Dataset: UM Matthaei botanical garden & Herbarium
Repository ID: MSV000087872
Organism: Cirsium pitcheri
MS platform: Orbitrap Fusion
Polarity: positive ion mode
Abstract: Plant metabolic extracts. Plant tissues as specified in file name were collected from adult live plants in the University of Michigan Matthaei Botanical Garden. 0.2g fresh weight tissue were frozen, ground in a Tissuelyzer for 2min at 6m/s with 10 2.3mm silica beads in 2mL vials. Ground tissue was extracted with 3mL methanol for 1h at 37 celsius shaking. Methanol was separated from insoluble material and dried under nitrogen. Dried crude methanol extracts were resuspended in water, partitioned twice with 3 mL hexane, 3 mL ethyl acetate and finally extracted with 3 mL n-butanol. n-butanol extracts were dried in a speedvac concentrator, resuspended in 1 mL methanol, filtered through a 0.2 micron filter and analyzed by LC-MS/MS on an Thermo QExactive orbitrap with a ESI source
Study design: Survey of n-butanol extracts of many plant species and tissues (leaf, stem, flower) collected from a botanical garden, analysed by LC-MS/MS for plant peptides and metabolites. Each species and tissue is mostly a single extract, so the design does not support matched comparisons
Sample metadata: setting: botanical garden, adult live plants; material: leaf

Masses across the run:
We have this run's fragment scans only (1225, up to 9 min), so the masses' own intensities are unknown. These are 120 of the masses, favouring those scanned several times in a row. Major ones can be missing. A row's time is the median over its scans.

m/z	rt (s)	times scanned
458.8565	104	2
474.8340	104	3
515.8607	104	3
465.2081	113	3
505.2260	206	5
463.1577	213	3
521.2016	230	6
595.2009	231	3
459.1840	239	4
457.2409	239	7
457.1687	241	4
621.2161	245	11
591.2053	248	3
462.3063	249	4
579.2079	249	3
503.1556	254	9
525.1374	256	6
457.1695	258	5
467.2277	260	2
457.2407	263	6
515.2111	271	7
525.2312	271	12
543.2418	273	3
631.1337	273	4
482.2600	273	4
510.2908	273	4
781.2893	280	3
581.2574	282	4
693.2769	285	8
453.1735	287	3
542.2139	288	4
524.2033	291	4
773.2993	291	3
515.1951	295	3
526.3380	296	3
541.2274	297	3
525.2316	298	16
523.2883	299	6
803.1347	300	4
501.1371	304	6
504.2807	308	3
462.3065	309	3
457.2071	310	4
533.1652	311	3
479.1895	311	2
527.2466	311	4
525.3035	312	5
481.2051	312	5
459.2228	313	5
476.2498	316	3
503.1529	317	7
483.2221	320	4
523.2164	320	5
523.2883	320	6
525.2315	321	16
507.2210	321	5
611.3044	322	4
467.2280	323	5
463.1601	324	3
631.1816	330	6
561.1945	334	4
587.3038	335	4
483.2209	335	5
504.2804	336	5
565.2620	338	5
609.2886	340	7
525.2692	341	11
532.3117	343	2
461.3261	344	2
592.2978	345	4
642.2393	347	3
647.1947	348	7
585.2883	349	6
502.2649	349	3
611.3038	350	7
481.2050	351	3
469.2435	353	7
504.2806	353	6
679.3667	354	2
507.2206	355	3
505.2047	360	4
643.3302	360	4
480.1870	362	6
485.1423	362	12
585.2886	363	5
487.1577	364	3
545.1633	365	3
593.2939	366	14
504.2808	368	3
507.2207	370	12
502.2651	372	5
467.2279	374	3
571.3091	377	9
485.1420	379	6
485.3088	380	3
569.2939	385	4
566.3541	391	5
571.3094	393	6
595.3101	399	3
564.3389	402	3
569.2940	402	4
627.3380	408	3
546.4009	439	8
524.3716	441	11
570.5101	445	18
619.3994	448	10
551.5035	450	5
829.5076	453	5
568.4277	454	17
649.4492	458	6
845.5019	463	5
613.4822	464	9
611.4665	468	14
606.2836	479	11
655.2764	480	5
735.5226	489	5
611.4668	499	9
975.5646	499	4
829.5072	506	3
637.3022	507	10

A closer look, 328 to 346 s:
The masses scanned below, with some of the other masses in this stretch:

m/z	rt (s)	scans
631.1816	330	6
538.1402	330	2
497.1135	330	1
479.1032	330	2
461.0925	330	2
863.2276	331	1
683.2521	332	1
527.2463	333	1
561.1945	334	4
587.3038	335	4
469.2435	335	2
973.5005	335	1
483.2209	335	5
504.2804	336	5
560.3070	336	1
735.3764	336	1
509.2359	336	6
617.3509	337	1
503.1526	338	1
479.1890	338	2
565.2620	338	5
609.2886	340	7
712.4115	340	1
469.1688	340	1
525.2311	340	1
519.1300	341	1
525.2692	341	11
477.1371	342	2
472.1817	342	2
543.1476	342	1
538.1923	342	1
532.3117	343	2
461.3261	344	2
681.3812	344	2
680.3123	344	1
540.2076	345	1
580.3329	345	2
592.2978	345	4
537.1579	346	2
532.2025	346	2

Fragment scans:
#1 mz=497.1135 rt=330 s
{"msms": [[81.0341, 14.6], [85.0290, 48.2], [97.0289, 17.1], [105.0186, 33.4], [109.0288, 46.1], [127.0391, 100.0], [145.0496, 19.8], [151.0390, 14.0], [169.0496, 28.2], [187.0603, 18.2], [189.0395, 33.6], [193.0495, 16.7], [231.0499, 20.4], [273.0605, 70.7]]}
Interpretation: Tentative composition C18H25O16+. Estimated probability 0.77.
Peak assignments: 81.0341 = C5H5O+; 85.0290 = C4H5O2+; 97.0289 = C5H5O2+; 105.0186 = C3H5O4+; 109.0288 = C6H5O2+; 127.0391 = C6H7O3+; 145.0496 = C6H9O4+; 151.0390 = C8H7O3+; 169.0496 = C8H9O4+; 187.0603 = C8H11O5+; 189.0395 = C7H9O6+; 193.0495 = C10H9O4+; 231.0499 = C9H11O7+; 273.0605 = C11H13O8+

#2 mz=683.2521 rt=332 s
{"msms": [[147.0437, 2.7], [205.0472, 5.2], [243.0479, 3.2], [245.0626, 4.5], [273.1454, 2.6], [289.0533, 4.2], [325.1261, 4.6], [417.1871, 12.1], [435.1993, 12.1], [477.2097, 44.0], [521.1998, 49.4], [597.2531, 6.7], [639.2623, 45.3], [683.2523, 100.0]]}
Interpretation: Ion C30H44NaO16+, likely [M+Na]+ of C30H44O16; structure open. Estimated probability 0.99.
Peak assignments: 147.0437 = C9H7O2+; 205.0472 = C9H10NaO4+; 243.0479 = C8H12NaO7+; 245.0626 = C8H14NaO7+; 273.1454 = C15H22NaO3+; 289.0533 = C9H14NaO9+; 325.1261 = C14H22NaO7+; 417.1871 = C21H30NaO7+; 435.1993 = C21H32NaO8+; 477.2097 = C23H34NaO9+; 521.1998 = C24H34NaO11+ (C6H10O5 lost); 597.2531 = C27H42NaO13+ (C3H2O3 lost); 639.2623 = C29H44NaO14+ (CO2 lost); 683.2523 = precursor

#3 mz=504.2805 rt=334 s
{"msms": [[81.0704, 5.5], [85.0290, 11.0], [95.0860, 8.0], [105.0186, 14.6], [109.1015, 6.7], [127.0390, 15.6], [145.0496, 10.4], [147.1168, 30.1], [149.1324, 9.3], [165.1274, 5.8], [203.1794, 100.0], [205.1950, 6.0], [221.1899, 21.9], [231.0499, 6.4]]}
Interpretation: Ion C24H42NO10+, likely [M+NH4]+ of C24H38O10; structure open. Estimated probability 0.98. Likely class: Prenol lipids.
Peak assignments: 81.0704 = C6H9+; 85.0290 = C4H5O2+; 95.0860 = C7H11+; 105.0186 = C3H5O4+; 109.1015 = C8H13+; 127.0390 = C6H7O3+; 145.0496 = C6H9O4+; 147.1168 = C11H15+; 149.1324 = C11H17+; 165.1274 = C11H17O+; 203.1794 = C15H23+; 205.1950 = C15H25+; 221.1899 = C15H25O+; 231.0499 = C9H11O7+

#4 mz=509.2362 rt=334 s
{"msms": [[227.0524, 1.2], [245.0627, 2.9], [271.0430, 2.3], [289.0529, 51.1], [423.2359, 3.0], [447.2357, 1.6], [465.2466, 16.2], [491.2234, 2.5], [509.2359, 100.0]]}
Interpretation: Ion C24H38NaO10+, likely [M+Na]+ of C24H38O10; structure open. Estimated probability 0.97.
Peak assignments: 245.0627 = C8H14NaO7+; 271.0430 = C9H12NaO8+; 289.0529 = C9H14NaO9+; 423.2359 = C21H36NaO7+ (C3H2O3 lost); 465.2466 = C23H38NaO8+ (CO2 lost); 491.2234 = C24H36NaO9+ (H2O lost); 509.2359 = precursor

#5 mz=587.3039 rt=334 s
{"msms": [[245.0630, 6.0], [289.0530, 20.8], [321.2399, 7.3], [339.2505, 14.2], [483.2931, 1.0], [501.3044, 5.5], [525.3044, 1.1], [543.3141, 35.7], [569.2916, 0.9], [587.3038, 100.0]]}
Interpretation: Ion C27H48NaO12+, likely [M+Na]+ of C27H48O12; structure open. Estimated probability 0.97.
Peak assignments: 245.0630 = C8H14NaO7+; 289.0530 = C9H14NaO9+; 321.2399 = C18H34NaO3+; 339.2505 = C18H36NaO4+; 501.3044 = C24H46NaO9+ (C3H2O3 lost); 543.3141 = C26H48NaO10+ (CO2 lost); 587.3038 = precursor

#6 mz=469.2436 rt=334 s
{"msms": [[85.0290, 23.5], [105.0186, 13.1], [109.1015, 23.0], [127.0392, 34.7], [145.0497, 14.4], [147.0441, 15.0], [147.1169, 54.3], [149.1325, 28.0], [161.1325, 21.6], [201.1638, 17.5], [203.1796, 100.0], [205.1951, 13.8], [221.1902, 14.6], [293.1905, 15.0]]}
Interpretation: Ion formula C24H37O9+; adduct and structure open. Estimated probability 0.99.
Peak assignments: 85.0290 = C4H5O2+; 105.0186 = C3H5O4+; 109.1015 = C8H13+; 127.0392 = C6H7O3+; 145.0497 = C6H9O4+; 147.0441 = C9H7O2+; 147.1169 = C11H15+; 149.1325 = C11H17+; 161.1325 = C12H17+; 201.1638 = C15H21+; 203.1796 = C15H23+; 205.1951 = C15H25+; 221.1902 = C15H25O+; 293.1905 = C21H25O+

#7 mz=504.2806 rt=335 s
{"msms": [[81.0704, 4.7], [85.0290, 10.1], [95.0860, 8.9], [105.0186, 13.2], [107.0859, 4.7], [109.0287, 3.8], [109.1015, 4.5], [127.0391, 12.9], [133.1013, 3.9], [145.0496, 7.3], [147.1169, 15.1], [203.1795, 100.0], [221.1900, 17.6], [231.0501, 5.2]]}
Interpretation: Ion C24H42NO10+, likely [M+NH4]+ of C24H38O10; structure open. Estimated probability 0.96. Likely class: Prenol lipids.
Peak assignments: 81.0704 = C6H9+; 85.0290 = C4H5O2+; 95.0860 = C7H11+; 105.0186 = C3H5O4+; 107.0859 = C8H11+; 109.1015 = C8H13+; 127.0391 = C6H7O3+; 145.0496 = C6H9O4+; 147.1169 = C11H15+; 203.1795 = C15H23+; 221.1900 = C15H25O+; 231.0501 = C9H11O7+

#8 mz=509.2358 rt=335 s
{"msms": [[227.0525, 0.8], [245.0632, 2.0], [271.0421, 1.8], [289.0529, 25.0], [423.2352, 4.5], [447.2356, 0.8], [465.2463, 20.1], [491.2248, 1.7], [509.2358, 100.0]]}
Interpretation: Ion C24H38NaO10+, likely [M+Na]+ of C24H38O10; structure open. Estimated probability 0.97.
Peak assignments: 245.0632 = C8H14NaO7+; 271.0421 = C9H12NaO8+; 289.0529 = C9H14NaO9+; 423.2352 = C21H36NaO7+ (C3H2O3 lost); 465.2463 = C23H38NaO8+ (CO2 lost); 491.2248 = C24H36NaO9+ (H2O lost); 509.2358 = precursor

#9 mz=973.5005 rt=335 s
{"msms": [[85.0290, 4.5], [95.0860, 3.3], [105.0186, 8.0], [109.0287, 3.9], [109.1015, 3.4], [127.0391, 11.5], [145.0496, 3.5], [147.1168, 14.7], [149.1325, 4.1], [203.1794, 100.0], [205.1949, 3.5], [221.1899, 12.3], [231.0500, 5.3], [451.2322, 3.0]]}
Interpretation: Ion formula C48H77O20+; adduct and structure open. Estimated probability 0.94.
Peak assignments: 85.0290 = C4H5O2+; 105.0186 = C3H5O4+; 127.0391 = C6H7O3+; 147.1168 = C11H15+; 149.1325 = C11H17+; 203.1794 = C15H23+; 221.1899 = C15H25O+; 231.0500 = C9H11O7+

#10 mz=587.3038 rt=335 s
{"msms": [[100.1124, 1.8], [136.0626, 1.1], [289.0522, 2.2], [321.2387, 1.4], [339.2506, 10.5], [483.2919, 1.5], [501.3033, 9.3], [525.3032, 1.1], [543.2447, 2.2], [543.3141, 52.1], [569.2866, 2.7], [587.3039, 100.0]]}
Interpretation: Ion C27H48NaO12+, likely [M+Na]+ of C27H48O12; structure open. Estimated probability 0.96.
Peak assignments: 289.0522 = C9H14NaO9+; 339.2506 = C18H36NaO4+; 501.3033 = C24H46NaO9+ (C3H2O3 lost); 543.3141 = C26H48NaO10+ (CO2 lost); 587.3039 = precursor

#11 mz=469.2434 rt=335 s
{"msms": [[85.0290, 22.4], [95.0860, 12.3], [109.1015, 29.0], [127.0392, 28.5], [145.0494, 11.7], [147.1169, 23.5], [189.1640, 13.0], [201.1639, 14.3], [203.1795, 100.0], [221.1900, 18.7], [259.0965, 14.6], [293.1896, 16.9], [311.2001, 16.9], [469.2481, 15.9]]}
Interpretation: Ion formula C24H37O9+; adduct and structure open. Estimated probability 0.99.
Peak assignments: 85.0290 = C4H5O2+; 95.0860 = C7H11+; 109.1015 = C8H13+; 127.0392 = C6H7O3+; 145.0494 = C6H9O4+; 147.1169 = C11H15+; 189.1640 = C14H21+; 201.1639 = C15H21+; 203.1795 = C15H23+; 221.1900 = C15H25O+; 293.1896 = C21H25O+; 311.2001 = C21H27O2+; 469.2481 = precursor

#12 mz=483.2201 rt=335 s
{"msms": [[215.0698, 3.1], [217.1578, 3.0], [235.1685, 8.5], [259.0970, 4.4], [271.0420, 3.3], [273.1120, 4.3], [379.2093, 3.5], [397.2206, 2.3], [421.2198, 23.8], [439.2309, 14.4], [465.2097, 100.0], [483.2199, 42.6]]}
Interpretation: Ion C22H36NaO10+, likely [M+Na]+ of C22H36O10; structure open. Estimated probability 0.93.
Peak assignments: 235.1685 = C15H23O2+; 259.0970 = C15H15O4+; 421.2198 = C21H34NaO7+ (CH2O3 lost); 439.2309 = C21H36NaO8+ (CO2 lost); 465.2097 = C22H34NaO9+ (H2O lost); 483.2199 = precursor

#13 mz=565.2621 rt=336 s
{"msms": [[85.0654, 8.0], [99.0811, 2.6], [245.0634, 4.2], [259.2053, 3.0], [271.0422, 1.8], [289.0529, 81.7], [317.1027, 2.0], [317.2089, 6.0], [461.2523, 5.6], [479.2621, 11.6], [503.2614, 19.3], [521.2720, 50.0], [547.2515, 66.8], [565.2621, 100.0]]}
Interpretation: Ion C27H42NaO11+, likely [M+Na]+ of C27H42O11; structure open. Estimated probability 0.99.
Peak assignments: 85.0654 = C5H9O+; 245.0634 = C8H14NaO7+; 289.0529 = C9H14NaO9+; 317.2089 = C18H30NaO3+; 479.2621 = C24H40NaO8+ (C3H2O3 lost); 503.2614 = C26H40NaO8+ (CH2O3 lost); 521.2720 = C26H42NaO9+ (CO2 lost); 547.2515 = C27H40NaO10+ (H2O lost); 565.2621 = precursor

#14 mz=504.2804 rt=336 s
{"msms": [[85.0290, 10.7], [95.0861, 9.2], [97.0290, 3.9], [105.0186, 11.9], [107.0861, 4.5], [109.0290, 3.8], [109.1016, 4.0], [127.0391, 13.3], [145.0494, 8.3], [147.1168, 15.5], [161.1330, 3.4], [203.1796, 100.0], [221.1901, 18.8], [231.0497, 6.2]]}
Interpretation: Ion C24H42NO10+, likely [M+NH4]+ of C24H38O10; structure open. Estimated probability 0.99. Likely class: Prenol lipids.
Peak assignments: 85.0290 = C4H5O2+; 95.0861 = C7H11+; 105.0186 = C3H5O4+; 107.0861 = C8H11+; 109.1016 = C8H13+; 127.0391 = C6H7O3+; 145.0494 = C6H9O4+; 147.1168 = C11H15+; 203.1796 = C15H23+; 221.1901 = C15H25O+; 231.0497 = C9H11O7+

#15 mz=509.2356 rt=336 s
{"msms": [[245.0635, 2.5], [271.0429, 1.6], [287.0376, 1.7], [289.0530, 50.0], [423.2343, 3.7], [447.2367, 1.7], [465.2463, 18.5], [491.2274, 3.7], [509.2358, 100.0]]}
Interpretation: Ion C24H38NaO10+, likely [M+Na]+ of C24H38O10; structure open. Estimated probability 0.97.
Peak assignments: 245.0635 = C8H14NaO7+; 289.0530 = C9H14NaO9+; 423.2343 = C21H36NaO7+ (C3H2O3 lost); 465.2463 = C23H38NaO8+ (CO2 lost); 491.2274 = C24H36NaO9+ (H2O lost); 509.2358 = precursor

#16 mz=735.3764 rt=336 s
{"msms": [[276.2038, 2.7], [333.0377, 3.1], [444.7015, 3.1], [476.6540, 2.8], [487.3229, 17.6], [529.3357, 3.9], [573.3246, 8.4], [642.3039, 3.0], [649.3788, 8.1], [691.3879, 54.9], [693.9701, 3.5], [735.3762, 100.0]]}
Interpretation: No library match. Formula: undetermined. Neutral losses: CO2 to 691.3879, C3H2O3 to 649.3788, C6H10O5 to 573.3246.

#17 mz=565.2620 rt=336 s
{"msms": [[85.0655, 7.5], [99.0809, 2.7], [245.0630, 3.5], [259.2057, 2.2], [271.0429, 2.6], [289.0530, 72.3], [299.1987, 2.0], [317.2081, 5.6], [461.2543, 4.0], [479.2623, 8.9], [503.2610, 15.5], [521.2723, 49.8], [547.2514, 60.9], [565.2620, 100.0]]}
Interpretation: Ion C27H42NaO11+, likely [M+Na]+ of C27H42O11; structure open. Estimated probability 0.99.
Peak assignments: 85.0655 = C5H9O+; 245.0630 = C8H14NaO7+; 289.0530 = C9H14NaO9+; 317.2081 = C18H30NaO3+; 461.2543 = C26H37O7+; 479.2623 = C24H40NaO8+ (C3H2O3 lost); 503.2610 = C26H40NaO8+ (CH2O3 lost); 521.2723 = C26H42NaO9+ (CO2 lost); 547.2514 = C27H40NaO10+ (H2O lost); 565.2620 = precursor

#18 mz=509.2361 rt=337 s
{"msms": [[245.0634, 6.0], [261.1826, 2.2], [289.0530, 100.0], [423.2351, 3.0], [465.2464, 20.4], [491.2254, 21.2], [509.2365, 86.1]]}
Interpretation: Ion formula C24H38NaO10+; adduct and structure open. Estimated probability 0.99.
Peak assignments: 245.0634 = C8H14NaO7+; 289.0530 = C9H14NaO9+; 465.2464 = C23H38NaO8+ (CO2 lost); 491.2254 = C24H36NaO9+ (H2O lost); 509.2365 = precursor

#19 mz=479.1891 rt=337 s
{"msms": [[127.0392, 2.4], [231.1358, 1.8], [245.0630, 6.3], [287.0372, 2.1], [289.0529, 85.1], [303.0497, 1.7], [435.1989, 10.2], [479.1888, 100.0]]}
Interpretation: Ion C22H32NaO10+, likely [M+Na]+ of C22H32O10; structure open. Estimated probability 0.99.
Peak assignments: 245.0630 = C8H14NaO7+; 289.0529 = C9H14NaO9+ (C13H18O lost); 435.1989 = C21H32NaO8+ (CO2 lost); 479.1888 = precursor
Possible structures for C22H32O10 [M+Na]+ (probability): CC1=CC(=O)CC(C)(C)C1C=CC(C)OC1OC(COC(=O)CC(=O)O)C(O)C(O)C1O (in silico), p=0.16; CC(=O)C=CC1C(C)=CC(OC2OC(COC(=O)CC(=O)O)C(O)C(O)C2O)CC1(C)C (in silico), p=0.03; other, p=0.81

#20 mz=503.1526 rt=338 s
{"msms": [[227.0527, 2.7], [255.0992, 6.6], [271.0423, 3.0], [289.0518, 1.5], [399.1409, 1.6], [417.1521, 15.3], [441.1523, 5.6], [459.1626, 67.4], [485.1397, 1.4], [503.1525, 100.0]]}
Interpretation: Ion C23H28NaO11+, likely [M+Na]+ of C23H28O11; structure open. Estimated probability 0.98.
Peak assignments: 255.0992 = C14H16NaO3+; 271.0423 = C9H12NaO8+; 417.1521 = C20H26NaO8+ (C3H2O3 lost); 441.1523 = C22H26NaO8+ (CH2O3 lost); 459.1626 = C22H28NaO9+ (CO2 lost); 503.1525 = precursor

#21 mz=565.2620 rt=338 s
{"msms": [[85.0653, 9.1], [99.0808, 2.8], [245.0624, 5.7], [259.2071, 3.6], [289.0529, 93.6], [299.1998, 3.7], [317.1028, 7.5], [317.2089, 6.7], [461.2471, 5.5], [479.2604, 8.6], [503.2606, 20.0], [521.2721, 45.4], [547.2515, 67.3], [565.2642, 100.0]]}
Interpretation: Ion C27H42NaO11+, likely [M+Na]+ of C27H42O11; structure open. Estimated probability 0.99.
Peak assignments: 85.0653 = C5H9O+; 245.0624 = C8H14NaO7+; 289.0529 = C9H14NaO9+; 317.2089 = C18H30NaO3+; 479.2604 = C24H40NaO8+ (C3H2O3 lost); 503.2606 = C26H40NaO8+ (CH2O3 lost); 521.2721 = C26H42NaO9+ (CO2 lost); 547.2515 = C27H40NaO10+ (H2O lost); 565.2642 = precursor

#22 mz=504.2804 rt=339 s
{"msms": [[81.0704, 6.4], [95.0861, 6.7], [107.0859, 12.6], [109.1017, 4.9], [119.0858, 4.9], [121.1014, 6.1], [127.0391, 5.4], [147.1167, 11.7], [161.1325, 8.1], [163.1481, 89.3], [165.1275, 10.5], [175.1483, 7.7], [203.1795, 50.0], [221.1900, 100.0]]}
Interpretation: Ion C24H42NO10+, likely [M+NH4]+ of C24H38O10; structure open. Estimated probability 0.99. Likely class: Prenol lipids.
Peak assignments: 81.0704 = C6H9+; 95.0861 = C7H11+; 107.0859 = C8H11+; 109.1017 = C8H13+; 119.0858 = C9H11+; 121.1014 = C9H13+; 127.0391 = C6H7O3+; 147.1167 = C11H15+; 161.1325 = C12H17+; 163.1481 = C12H19+; 165.1275 = C11H17O+; 175.1483 = C13H19+; 203.1795 = C15H23+; 221.1900 = C15H25O+

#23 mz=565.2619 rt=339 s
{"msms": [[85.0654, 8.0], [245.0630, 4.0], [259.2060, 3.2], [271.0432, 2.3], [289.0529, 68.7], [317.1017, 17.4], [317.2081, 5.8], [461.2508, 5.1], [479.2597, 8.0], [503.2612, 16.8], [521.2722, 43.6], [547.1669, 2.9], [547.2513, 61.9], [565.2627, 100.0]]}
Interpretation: Ion C27H42NaO11+, likely [M+Na]+ of C27H42O11; structure open. Estimated probability 0.98.
Peak assignments: 85.0654 = C5H9O+; 245.0630 = C8H14NaO7+; 259.2060 = C18H27O+; 289.0529 = C9H14NaO9+; 317.2081 = C18H30NaO3+; 461.2508 = C24H38NaO7+ (C3H4O4 lost); 479.2597 = C24H40NaO8+ (C3H2O3 lost); 503.2612 = C26H40NaO8+ (CH2O3 lost); 521.2722 = C26H42NaO9+ (CO2 lost); 547.2513 = C27H40NaO10+ (H2O lost); 565.2627 = precursor

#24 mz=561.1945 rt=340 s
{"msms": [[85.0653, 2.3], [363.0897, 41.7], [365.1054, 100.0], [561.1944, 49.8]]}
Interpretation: Ion C26H34NaO12+, likely [M+Na]+ of C26H34O12; structure open. Estimated probability 0.98.
Peak assignments: 363.0897 = C12H20NaO11+ (C14H14O lost); 365.1054 = C12H22NaO11+ (C14H12O lost); 561.1944 = precursor

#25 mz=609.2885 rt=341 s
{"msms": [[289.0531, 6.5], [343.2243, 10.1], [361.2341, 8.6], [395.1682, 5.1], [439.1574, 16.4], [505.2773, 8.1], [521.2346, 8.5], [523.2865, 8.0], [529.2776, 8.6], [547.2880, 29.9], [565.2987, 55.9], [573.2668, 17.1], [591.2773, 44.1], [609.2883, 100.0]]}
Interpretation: Ion C29H46NaO12+, likely [M+Na]+ of C29H46O12; structure open. Estimated probability 0.98.
Peak assignments: 289.0531 = C9H14NaO9+; 343.2243 = C20H32NaO3+; 361.2341 = C20H34NaO4+; 395.1682 = C18H28NaO8+; 439.1574 = C19H28NaO10+ (C10H18O2 lost); 505.2773 = C26H42NaO8+ (C3H4O4 lost); 521.2346 = C25H38NaO10+ (C4H8O2 lost); 523.2865 = C26H44NaO9+ (C3H2O3 lost); 529.2776 = C28H42NaO8+ (CH4O4 lost); 547.2880 = C28H44NaO9+ (CH2O3 lost); 565.2987 = C28H46NaO10+ (CO2 lost); 591.2773 = C29H44NaO11+ (H2O lost); 609.2883 = precursor

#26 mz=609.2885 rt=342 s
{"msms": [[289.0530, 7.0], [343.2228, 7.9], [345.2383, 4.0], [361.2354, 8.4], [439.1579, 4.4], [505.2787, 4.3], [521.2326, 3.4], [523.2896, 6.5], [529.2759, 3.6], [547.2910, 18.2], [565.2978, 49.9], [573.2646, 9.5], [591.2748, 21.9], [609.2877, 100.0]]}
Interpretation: Ion C29H46NaO12+, likely [M+Na]+ of C29H46O12; structure open. Estimated probability 0.98.
Peak assignments: 289.0530 = C9H14NaO9+; 361.2354 = C20H34NaO4+; 439.1579 = C19H28NaO10+ (C10H18O2 lost); 529.2759 = C28H42NaO8+ (CH4O4 lost); 547.2910 = C28H44NaO9+ (CH2O3 lost); 565.2978 = C28H46NaO10+ (CO2 lost); 609.2877 = precursor

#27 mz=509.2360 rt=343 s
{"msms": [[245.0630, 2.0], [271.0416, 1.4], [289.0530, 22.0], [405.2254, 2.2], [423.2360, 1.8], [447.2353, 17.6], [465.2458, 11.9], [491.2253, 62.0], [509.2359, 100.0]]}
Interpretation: Ion C24H38NaO10+, likely [M+Na]+ of C24H38O10; structure open. Estimated probability 0.98.
Peak assignments: 289.0530 = C9H14NaO9+; 447.2353 = C23H36NaO7+ (CH2O3 lost); 465.2458 = C23H38NaO8+ (CO2 lost); 491.2253 = C24H36NaO9+ (H2O lost); 509.2359 = precursor

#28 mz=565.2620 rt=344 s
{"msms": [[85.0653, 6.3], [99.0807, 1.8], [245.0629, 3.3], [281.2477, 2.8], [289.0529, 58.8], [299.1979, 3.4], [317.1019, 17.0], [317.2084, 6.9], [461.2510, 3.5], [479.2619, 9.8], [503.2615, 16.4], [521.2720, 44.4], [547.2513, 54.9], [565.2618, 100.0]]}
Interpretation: Ion C27H42NaO11+, likely [M+Na]+ of C27H42O11; structure open. Estimated probability 0.98.
Peak assignments: 85.0653 = C5H9O+; 245.0629 = C8H14NaO7+; 281.2477 = C18H33O2+; 289.0529 = C9H14NaO9+; 299.1979 = C18H28NaO2+; 317.2084 = C18H30NaO3+; 461.2510 = C24H38NaO7+ (C3H4O4 lost); 479.2619 = C24H40NaO8+ (C3H2O3 lost); 503.2615 = C26H40NaO8+ (CH2O3 lost); 521.2720 = C26H42NaO9+ (CO2 lost); 547.2513 = C27H40NaO10+ (H2O lost); 565.2618 = precursor

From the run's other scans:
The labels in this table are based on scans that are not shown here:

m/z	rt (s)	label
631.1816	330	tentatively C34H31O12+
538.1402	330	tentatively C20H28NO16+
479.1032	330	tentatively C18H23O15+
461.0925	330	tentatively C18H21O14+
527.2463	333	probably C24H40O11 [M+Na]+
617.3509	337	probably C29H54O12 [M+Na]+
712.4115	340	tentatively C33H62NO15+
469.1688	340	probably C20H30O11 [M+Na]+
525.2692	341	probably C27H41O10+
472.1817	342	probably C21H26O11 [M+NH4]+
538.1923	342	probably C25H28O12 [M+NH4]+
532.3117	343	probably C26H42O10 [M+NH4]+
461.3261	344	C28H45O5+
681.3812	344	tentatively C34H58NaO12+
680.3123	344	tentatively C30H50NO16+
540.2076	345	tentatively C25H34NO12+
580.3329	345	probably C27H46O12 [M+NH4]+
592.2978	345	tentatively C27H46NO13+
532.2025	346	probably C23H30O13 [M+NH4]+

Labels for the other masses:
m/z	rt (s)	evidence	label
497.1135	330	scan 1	tentatively C18H25O16+
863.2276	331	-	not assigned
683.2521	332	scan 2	probably C30H44O16 [M+Na]+
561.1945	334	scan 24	probably C26H34O12 [M+Na]+
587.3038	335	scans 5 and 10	probably C27H48O12 [M+Na]+
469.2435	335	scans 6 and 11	C24H37O9+
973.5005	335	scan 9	C48H77O20+
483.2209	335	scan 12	probably C22H36O10 [M+Na]+
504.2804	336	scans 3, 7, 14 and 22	probably C24H38O10 [M+NH4]+
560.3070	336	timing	probably [M+NH4]+ of the molecule that gives 565.2620 (C27H42O11)
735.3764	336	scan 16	not assigned
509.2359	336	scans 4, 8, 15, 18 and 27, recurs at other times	probably C24H38O10 [M+Na]+ (perhaps background, or a peak's tail)
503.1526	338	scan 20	probably C23H28O11 [M+Na]+
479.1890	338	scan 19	probably C22H32O10 [M+Na]+
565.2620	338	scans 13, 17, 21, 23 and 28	probably C27H42O11 [M+Na]+
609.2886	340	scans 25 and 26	probably C29H46O12 [M+Na]+
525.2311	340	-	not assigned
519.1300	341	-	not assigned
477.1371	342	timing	probably [M+Na]+ of the molecule that gives 472.1817 (C21H26O11)
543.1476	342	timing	probably [M+Na]+ of the molecule that gives 538.1923 (C25H28O12)
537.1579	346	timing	probably [M+Na]+ of the molecule that gives 532.2025 (C23H30O13)

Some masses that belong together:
- At 338 s, 2 masses probably come from one molecule, C27H42O11: 565.2620 [M+Na]+ and 560.3070 [M+NH4]+.
- At 342 s, 2 masses probably come from one molecule, C21H26O11: 472.1817 [M+NH4]+ and 477.1371 [M+Na]+.
- At 342 s, 2 masses probably come from one molecule, C25H28O12: 538.1923 [M+NH4]+ and 543.1476 [M+Na]+.
- At 346 s, 2 masses probably come from one molecule, C23H30O13: 532.2025 [M+NH4]+ and 537.1579 [M+Na]+.